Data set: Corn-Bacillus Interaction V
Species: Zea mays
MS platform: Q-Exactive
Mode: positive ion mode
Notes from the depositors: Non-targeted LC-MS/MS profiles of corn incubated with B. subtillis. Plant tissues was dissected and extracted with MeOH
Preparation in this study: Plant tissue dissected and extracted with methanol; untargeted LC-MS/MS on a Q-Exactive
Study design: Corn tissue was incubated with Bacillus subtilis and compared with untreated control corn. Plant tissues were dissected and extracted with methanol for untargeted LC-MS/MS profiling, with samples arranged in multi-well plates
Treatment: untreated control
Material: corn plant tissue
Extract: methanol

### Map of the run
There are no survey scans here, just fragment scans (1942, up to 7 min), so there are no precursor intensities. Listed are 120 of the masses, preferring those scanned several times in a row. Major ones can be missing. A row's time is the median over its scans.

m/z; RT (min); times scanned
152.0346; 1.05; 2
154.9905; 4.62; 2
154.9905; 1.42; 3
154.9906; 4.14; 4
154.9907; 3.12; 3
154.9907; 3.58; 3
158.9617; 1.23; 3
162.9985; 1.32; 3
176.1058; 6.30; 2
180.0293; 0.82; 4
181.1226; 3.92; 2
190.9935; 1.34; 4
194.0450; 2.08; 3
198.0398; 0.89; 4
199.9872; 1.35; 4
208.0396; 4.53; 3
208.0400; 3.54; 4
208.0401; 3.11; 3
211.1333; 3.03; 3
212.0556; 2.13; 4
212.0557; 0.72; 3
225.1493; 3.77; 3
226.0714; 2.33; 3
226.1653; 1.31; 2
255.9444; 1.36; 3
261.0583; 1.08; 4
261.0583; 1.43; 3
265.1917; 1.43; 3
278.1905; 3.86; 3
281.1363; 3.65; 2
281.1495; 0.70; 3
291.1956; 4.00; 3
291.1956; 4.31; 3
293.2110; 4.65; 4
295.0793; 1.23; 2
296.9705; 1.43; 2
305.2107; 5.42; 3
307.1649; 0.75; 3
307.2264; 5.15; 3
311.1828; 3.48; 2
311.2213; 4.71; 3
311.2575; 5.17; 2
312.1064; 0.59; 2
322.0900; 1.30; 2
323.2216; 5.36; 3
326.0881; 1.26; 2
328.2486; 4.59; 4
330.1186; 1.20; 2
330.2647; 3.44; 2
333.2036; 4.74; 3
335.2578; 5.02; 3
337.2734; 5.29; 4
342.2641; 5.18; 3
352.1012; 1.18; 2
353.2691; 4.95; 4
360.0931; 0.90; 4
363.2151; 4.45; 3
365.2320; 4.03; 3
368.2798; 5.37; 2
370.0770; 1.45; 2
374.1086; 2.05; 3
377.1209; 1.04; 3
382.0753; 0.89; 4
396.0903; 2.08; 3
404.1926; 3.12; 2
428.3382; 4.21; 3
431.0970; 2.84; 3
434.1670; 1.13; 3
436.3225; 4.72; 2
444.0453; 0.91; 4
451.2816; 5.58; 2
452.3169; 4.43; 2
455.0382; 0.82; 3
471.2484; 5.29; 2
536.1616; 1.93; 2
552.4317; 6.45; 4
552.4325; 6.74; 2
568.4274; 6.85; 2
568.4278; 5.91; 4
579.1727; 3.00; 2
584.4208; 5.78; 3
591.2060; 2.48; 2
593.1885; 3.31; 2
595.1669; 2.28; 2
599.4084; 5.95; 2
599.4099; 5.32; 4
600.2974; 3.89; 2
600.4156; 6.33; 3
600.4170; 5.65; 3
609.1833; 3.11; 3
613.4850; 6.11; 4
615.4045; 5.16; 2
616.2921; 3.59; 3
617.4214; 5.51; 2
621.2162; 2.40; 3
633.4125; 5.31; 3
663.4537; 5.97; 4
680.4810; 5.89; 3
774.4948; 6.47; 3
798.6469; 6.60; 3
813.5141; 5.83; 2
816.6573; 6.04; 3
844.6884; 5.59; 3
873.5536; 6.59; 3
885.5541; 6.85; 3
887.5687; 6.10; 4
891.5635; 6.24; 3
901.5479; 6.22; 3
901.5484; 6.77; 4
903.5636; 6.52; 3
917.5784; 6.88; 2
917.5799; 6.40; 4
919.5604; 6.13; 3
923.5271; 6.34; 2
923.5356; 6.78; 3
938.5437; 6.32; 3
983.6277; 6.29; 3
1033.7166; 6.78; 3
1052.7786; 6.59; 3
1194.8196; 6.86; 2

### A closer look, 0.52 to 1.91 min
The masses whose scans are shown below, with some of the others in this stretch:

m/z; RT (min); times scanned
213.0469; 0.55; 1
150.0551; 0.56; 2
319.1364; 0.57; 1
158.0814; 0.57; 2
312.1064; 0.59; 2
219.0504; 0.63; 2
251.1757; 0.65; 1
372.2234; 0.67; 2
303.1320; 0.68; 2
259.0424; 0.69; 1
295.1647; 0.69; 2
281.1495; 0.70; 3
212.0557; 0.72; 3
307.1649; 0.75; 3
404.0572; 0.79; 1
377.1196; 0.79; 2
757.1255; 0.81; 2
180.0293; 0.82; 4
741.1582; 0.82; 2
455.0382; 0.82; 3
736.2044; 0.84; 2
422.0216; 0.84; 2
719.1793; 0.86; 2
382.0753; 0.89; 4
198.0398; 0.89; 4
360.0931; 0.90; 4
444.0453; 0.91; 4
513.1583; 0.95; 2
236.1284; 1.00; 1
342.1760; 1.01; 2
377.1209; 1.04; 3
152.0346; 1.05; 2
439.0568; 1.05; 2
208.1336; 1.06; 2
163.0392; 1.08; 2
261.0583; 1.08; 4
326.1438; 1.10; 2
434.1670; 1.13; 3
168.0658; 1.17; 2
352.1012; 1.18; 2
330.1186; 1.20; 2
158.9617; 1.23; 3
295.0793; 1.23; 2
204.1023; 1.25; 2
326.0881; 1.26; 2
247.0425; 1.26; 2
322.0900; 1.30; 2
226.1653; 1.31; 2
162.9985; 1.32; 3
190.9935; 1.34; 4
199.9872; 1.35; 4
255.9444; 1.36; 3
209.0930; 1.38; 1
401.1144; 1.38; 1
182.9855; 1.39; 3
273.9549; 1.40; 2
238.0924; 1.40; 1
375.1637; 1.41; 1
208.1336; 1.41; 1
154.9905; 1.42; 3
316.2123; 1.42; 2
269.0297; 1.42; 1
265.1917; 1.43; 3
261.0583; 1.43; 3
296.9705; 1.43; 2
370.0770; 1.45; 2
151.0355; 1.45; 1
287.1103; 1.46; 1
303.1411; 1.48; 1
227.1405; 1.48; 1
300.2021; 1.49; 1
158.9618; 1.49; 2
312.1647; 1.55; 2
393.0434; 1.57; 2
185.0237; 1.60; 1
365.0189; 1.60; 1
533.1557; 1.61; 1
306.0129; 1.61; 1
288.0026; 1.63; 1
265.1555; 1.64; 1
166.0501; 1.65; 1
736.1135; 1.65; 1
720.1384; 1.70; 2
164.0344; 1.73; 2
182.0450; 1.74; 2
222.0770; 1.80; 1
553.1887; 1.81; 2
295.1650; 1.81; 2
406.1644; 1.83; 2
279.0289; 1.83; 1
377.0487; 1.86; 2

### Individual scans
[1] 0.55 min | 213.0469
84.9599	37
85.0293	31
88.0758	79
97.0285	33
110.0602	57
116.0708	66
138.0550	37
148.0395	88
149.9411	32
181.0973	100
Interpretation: Fragments with one fitting formula: 138.0550 C7H8NO2+, 116.0708 C5H10NO2+, 88.0758 C4H10NO+. No confident formula. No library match.

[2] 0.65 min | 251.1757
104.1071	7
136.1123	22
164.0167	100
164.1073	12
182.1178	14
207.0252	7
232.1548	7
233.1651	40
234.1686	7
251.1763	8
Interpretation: Ion formula probably C14H23N2O2+. Much of the strong signal is not assigned to this ion.

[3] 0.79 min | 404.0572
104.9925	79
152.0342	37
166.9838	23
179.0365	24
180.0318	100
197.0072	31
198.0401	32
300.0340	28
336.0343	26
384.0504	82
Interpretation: Likely siloxane background ion. A better scan would help confirm this.

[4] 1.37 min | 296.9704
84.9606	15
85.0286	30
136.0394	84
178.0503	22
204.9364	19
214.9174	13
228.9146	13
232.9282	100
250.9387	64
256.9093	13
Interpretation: Likely inorganic or metal-containing ion.

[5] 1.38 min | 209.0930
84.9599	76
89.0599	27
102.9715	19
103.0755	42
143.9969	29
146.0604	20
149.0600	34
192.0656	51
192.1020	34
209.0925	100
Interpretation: Ion C10H13N2O3+, likely [M+H]+ of C10H12N2O3; structure open.

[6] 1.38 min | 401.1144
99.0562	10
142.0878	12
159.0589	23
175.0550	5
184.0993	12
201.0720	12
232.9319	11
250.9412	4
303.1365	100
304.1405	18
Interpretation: [M+H]+ of C13H25N2O8PS; best candidate, uncertain: S-acetylphosphopantotheine, CC(=O)SCCNC(=O)CCNC(=O)C(O)C(C)(C)COP(=O)(O)O. Likely class: Carboxylic acids and derivatives.
Assigned peaks: m/z 99.0562 C4H7N2O+ | m/z 159.0589 C6H11N2OS+ | m/z 184.0993 C12H12N2+• | m/z 303.1365 C13H23N2O4S+ loss of H3PO4
Candidates for C13H25N2O8PS [M+H]+, with the chance of each: 67% S-acetylphosphopantotheine, CC(=O)SCCNC(=O)CCNC(=O)C(O)C(C)(C)COP(=O)(O)O | 33% not listed

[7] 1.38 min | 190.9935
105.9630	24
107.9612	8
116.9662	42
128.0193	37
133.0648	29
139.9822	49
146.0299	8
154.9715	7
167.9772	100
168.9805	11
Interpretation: Likely inorganic or metal-containing ion.

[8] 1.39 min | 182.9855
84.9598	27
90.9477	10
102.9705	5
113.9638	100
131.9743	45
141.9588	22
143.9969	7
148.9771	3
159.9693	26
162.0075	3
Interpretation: Likely inorganic or metal-containing ion.

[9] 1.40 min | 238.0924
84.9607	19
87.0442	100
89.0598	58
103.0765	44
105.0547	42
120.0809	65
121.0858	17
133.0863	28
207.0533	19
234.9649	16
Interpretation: Ion C8H16NO7+, likely [M+NH4]+ of C8H12O7; structure open.
Assigned peaks: m/z 87.0442 C4H7O2+ | m/z 89.0598 C4H9O2+ | m/z 105.0547 C4H9O3+ | m/z 133.0863 C6H13O3+

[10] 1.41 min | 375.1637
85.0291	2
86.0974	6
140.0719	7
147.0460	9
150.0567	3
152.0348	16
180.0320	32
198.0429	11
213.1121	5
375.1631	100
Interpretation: Neutral losses: C6H10O5 to 213.1121. Fragments with one fitting formula: 85.0291 C4H5O2+. No confident formula. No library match.

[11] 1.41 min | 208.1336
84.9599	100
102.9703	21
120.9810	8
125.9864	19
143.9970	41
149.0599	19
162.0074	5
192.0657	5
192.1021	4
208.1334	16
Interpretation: Ion formula probably C12H18NO2+. Much of the strong signal is not assigned to this ion.

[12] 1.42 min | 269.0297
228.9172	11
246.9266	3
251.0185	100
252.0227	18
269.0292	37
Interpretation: Neutral losses: H2O to 251.0185. Formula candidates: C11H9O8+, score 0.64. Top candidate: [M+H]+ of C11H8O8. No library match.

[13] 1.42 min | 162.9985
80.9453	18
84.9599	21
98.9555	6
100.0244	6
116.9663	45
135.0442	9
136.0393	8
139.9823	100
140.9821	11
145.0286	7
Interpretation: Likely inorganic or metal-containing ion.

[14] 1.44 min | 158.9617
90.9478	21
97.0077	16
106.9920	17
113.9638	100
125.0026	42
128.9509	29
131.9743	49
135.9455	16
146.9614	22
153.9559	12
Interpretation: Likely salt cluster ion.

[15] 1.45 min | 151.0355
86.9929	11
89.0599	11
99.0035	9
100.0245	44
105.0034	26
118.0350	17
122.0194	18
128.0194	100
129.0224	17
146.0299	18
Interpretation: Reads as magnesium adduct ion (MgC5H7N2O2+). A better scan would help confirm this.

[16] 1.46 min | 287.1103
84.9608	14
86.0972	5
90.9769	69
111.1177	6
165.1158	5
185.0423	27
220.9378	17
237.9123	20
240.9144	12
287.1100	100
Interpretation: Ion formula probably C11H20NaO7+. A better scan would help confirm this. Much of the strong signal is not assigned to this ion.

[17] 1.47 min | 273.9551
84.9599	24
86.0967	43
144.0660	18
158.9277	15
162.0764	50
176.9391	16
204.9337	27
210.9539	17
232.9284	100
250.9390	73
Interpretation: Likely inorganic or metal-containing ion.

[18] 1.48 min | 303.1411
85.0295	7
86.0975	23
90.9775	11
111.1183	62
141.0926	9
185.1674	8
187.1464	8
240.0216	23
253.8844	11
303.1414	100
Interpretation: No confident formula. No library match.

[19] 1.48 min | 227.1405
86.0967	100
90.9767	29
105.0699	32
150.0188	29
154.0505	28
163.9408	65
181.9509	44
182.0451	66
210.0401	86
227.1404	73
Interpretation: Ion C11H19N2O3+, likely [M+H]+ of C11H18N2O3; structure open. Much of the strong signal is not assigned to this ion.

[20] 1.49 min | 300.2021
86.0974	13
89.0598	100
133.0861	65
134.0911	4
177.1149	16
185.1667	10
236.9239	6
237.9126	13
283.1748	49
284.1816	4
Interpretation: Likely Hexaethylene glycol, OCCOCCOCCOCCOCCOCCO (C12H26O7, [M+NH4]+). A better scan would help confirm this.
Assigned peaks: m/z 89.0598 C4H9O2+ from *CCOCCO | m/z 133.0861 C6H13O3+ from *CCOCCOCCO | m/z 283.1748 C12H27O7+ loss of NH3
Candidates for C12H26O7 [M+NH4]+, with the chance of each: 74% Hexaethylene glycol, OCCOCCOCCOCCOCCOCCO | 26% not listed

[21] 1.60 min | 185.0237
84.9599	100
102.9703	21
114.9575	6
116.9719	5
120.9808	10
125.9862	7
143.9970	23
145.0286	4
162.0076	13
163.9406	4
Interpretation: Likely inorganic or metal-containing ion.

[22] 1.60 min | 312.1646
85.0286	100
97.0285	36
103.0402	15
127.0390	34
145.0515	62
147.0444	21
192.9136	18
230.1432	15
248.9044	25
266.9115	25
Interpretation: Ion formula probably C12H26NO8+. Another ion of the same compound would help confirm this.
Assigned peaks: m/z 85.0286 C4H5O2+ | m/z 97.0285 C5H5O2+ | m/z 127.0390 C6H7O3+ | m/z 147.0444 C9H7O2+

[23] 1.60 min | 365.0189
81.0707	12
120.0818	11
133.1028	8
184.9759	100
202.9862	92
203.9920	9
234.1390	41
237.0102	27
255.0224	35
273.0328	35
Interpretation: Fragments with one fitting formula: 81.0707 C6H9+. No confident formula. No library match.

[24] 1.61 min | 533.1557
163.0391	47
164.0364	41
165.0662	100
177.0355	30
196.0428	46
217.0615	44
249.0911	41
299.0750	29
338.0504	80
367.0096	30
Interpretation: Ion C20H29N4O11S+, likely [M+H]+ of C20H28N4O11S; structure open. A better scan would help confirm this.
Assigned peaks: m/z 163.0391 C9H7O3+ | m/z 165.0662 C8H9N2O2+ | m/z 177.0355 C8H7N3S+• | m/z 196.0428 C9H10NO2S+ | m/z 217.0615 C11H9N2O3+ | m/z 367.0096 C10H11N2O11S+

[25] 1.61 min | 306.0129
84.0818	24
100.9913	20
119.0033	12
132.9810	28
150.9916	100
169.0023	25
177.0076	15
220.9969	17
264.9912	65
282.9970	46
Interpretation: Reads as iron adduct ion (FeC6H15N2O7Na+).

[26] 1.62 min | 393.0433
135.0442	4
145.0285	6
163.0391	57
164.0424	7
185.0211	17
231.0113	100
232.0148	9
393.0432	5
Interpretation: [M+Na]+ of C15H14O11; best candidate, uncertain: 2-O-Caffeoylhydroxycitric acid, O=C(O)CC(O)(C(=O)O)C(OC(=O)C=Cc1ccc(O)c(O)c1)C(=O)O.
Assigned peaks: m/z 145.0285 C9H5O2+ | m/z 163.0391 C9H7O3+ | m/z 185.0211 C9H6NaO3+ | m/z 231.0113 C6H8NaO8+ | m/z 393.0432 C15H14NaO11+ precursor
Candidates for C15H14O11 [M+Na]+, with the chance of each: 59% 2-O-Caffeoylhydroxycitric acid, O=C(O)CC(O)(C(=O)O)C(OC(=O)C=Cc1ccc(O)c(O)c1)C(=O)O | 41% not listed

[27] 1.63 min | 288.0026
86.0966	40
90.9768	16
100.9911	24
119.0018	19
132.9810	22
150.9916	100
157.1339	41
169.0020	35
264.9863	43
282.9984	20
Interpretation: Reads as calcium adduct ion (CaC9H9N2O5Na+).

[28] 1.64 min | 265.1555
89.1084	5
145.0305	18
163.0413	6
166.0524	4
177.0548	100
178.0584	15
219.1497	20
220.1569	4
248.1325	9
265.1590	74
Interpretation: Neutral losses: CH2O2 to 219.1497. Formula candidates: C14H21N2O3+, score 0.93. Top candidate: [M+H]+ of C14H20N2O3. Under C14H21N2O3+: assigned ions: 219.1497 C13H19N2O+, 177.0548 C10H9O3+, 89.1084 C4H13N2+. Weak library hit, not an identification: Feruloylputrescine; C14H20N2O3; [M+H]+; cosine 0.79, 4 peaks.

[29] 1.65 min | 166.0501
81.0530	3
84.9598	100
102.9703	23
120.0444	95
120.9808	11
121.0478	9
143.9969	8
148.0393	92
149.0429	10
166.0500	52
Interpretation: Ion formula probably C8H8NO3+.
Assigned peaks: m/z 120.0444 C7H6NO+ loss of CH2O2 | m/z 148.0393 C8H6NO2+ loss of H2O | m/z 166.0500 C8H8NO3+ precursor
Candidates for C8H7NO3 [M+H]+, with the chance of each: 35% Coixol, COc1ccc2nc(O)oc2c1 | 65% not listed

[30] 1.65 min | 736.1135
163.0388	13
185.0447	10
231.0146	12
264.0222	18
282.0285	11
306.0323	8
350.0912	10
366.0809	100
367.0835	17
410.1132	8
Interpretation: Formula candidates: C27H31NO21P+, score 0.13. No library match.

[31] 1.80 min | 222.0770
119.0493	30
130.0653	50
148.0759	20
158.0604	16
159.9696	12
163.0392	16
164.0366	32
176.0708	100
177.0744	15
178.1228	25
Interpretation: Ion C11H12NO4+, likely [M+H]+ of C11H11NO4; structure open.
Assigned peaks: m/z 119.0493 C8H7O+ | m/z 130.0653 C9H8N+ loss of C2H4O4 | m/z 148.0759 C9H10NO+ loss of C2H2O3 | m/z 158.0604 C10H8NO+ loss of CH2O2 + H2O | m/z 163.0392 C9H7O3+ loss of C2H5NO | m/z 176.0708 C10H10NO2+ loss of CH2O2

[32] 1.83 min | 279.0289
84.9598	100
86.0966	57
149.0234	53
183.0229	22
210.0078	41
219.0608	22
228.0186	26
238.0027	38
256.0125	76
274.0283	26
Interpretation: No confident formula. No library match.

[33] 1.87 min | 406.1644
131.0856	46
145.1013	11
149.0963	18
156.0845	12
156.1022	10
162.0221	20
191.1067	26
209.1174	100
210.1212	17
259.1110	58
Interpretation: Ion C16H28N3O7S+, likely [M+H]+ of C16H27N3O7S; structure open. Likely class: Carboxylic acids and derivatives. A better scan would help confirm this.
Assigned peaks: m/z 131.0856 C10H11+ | m/z 145.1013 C11H13+ | m/z 149.0963 C10H13O+ | m/z 156.0845 C8H14NS+ | m/z 156.1022 C8H14NO2+ | m/z 162.0221 C5H8NO3S+ | m/z 191.1067 C12H15O2+ | m/z 209.1174 C12H17O3+ | m/z 259.1110 C11H19N2O3S+
Candidates for C16H27N3O7S [M+H]+, with the chance of each: 30% CCCC(CC=O)SCC(NC(=O)CCC(N)C(=O)O)C(=O)NCC(=O)O | 70% not listed

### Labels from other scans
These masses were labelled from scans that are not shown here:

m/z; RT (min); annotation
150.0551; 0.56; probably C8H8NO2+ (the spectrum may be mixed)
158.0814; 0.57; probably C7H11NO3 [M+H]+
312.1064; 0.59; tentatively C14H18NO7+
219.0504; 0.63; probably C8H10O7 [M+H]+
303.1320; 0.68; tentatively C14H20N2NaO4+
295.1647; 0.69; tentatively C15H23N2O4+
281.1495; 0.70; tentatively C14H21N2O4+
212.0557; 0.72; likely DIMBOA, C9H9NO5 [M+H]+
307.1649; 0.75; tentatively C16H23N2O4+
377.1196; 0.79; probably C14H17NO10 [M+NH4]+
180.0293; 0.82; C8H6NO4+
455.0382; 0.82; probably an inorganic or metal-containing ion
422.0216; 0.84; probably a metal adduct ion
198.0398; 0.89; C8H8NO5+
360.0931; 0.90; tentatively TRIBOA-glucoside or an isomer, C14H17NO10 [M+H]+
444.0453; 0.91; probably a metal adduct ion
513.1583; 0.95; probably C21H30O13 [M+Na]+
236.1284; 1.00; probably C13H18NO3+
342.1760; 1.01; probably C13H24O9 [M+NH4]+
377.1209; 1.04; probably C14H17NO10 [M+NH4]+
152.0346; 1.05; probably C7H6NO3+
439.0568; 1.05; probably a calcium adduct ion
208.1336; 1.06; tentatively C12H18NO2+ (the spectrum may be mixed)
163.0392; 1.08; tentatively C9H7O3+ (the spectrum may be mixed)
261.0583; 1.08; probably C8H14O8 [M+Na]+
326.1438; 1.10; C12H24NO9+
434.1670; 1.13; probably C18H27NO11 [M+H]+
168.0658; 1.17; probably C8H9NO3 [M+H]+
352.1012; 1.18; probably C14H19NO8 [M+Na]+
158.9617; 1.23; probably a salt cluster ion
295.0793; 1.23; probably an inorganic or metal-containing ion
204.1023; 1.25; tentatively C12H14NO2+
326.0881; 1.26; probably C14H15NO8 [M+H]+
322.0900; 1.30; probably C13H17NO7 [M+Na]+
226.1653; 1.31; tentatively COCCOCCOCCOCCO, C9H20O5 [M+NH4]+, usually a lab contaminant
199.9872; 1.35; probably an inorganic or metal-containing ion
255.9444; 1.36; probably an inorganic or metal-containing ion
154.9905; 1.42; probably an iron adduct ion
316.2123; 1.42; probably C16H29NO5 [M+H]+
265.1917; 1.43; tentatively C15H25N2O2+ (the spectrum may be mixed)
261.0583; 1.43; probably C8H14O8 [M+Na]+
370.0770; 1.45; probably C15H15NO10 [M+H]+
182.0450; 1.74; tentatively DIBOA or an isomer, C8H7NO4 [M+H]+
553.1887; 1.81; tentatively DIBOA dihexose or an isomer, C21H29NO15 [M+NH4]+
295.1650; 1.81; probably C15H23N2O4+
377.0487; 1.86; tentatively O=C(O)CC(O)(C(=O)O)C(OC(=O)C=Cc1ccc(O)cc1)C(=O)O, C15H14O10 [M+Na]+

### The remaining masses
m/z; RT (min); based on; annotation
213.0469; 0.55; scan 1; unassigned
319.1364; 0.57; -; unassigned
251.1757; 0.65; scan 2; tentatively C14H23N2O2+ (the spectrum may be mixed)
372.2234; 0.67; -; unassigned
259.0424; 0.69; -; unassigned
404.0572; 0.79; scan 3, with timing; probably [M+2Na-H]+ of the molecule that gives 377.1196 (C14H17NO10)
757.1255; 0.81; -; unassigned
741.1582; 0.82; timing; probably [2M+Na]+ of the molecule that gives 360.0931 (tentatively TRIBOA-glucoside or an isomer)
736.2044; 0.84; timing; probably [2M+NH4]+ of the molecule that gives 360.0931 (tentatively TRIBOA-glucoside or an isomer)
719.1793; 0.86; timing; probably [2M+H]+ of the molecule that gives 360.0931 (tentatively TRIBOA-glucoside or an isomer)
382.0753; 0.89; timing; probably [M+Na]+ of the molecule that gives 360.0931 (tentatively TRIBOA-glucoside or an isomer)
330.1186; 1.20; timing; probably [M+H]+ of the molecule that gives 352.1012 (C14H19NO8)
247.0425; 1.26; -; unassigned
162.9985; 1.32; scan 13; probably an inorganic or metal-containing ion
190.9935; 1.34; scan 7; probably an inorganic or metal-containing ion
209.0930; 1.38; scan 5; probably C10H12N2O3 [M+H]+
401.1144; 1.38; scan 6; tentatively S-acetylphosphopantotheine, C13H25N2O8PS [M+H]+
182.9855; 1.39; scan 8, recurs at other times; probably an inorganic or metal-containing ion (perhaps background, or a peak's tail)
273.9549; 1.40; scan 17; probably an inorganic or metal-containing ion
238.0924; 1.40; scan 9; probably C8H12O7 [M+NH4]+
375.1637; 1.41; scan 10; unassigned
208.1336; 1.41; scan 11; tentatively C12H18NO2+ (the spectrum may be mixed)
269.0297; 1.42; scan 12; unassigned
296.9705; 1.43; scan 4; probably an inorganic or metal-containing ion
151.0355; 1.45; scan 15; probably a magnesium adduct ion
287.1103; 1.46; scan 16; tentatively C11H20NaO7+ (the spectrum may be mixed)
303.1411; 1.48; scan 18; unassigned
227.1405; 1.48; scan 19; probably C11H18N2O3 [M+H]+ (the spectrum may be mixed)
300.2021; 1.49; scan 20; likely Hexaethylene glycol, C12H26O7 [M+NH4]+, usually a lab contaminant
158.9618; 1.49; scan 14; probably a salt cluster ion
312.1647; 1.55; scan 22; tentatively C12H26NO8+
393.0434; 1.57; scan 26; tentatively 2-O-Caffeoylhydroxycitric acid, C15H14O11 [M+Na]+
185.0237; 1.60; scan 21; probably an inorganic or metal-containing ion
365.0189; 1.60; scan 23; unassigned
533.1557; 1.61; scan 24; probably C20H28N4O11S [M+H]+
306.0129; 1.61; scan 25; probably an iron adduct ion
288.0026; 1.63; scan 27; probably a calcium adduct ion
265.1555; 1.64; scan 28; unassigned
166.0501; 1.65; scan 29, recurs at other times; tentatively C8H8NO3+ (perhaps background, or a peak's tail)
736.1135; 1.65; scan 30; unassigned
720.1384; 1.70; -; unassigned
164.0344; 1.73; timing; probably [M+H-H2O]+ of the molecule that gives 182.0450 (tentatively DIBOA or an isomer)
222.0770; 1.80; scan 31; probably C11H11NO4 [M+H]+
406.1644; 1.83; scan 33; probably C16H27N3O7S [M+H]+
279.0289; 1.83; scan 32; unassigned

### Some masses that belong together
- At 0.79 min, 2 masses probably come from one molecule, C14H17NO10: 377.1196 [M+NH4]+ and 404.0572 [M+2Na-H]+.
- At 0.90 min, 5 masses probably come from one molecule, tentatively TRIBOA-glucoside or an isomer (C14H17NO10): 360.0931 [M+H]+, 382.0753 [M+Na]+, 719.1793 [2M+H]+, 741.1582 [2M+Na]+ and 736.2044 [2M+NH4]+.
- At 1.18 min, 2 masses probably come from one molecule, C14H19NO8: 352.1012 [M+Na]+ and 330.1186 [M+H]+.
- At 1.74 min, 2 masses probably come from one molecule, tentatively DIBOA or an isomer (C8H7NO4): 182.0450 [M+H]+ and 164.0344 [M+H-H2O]+.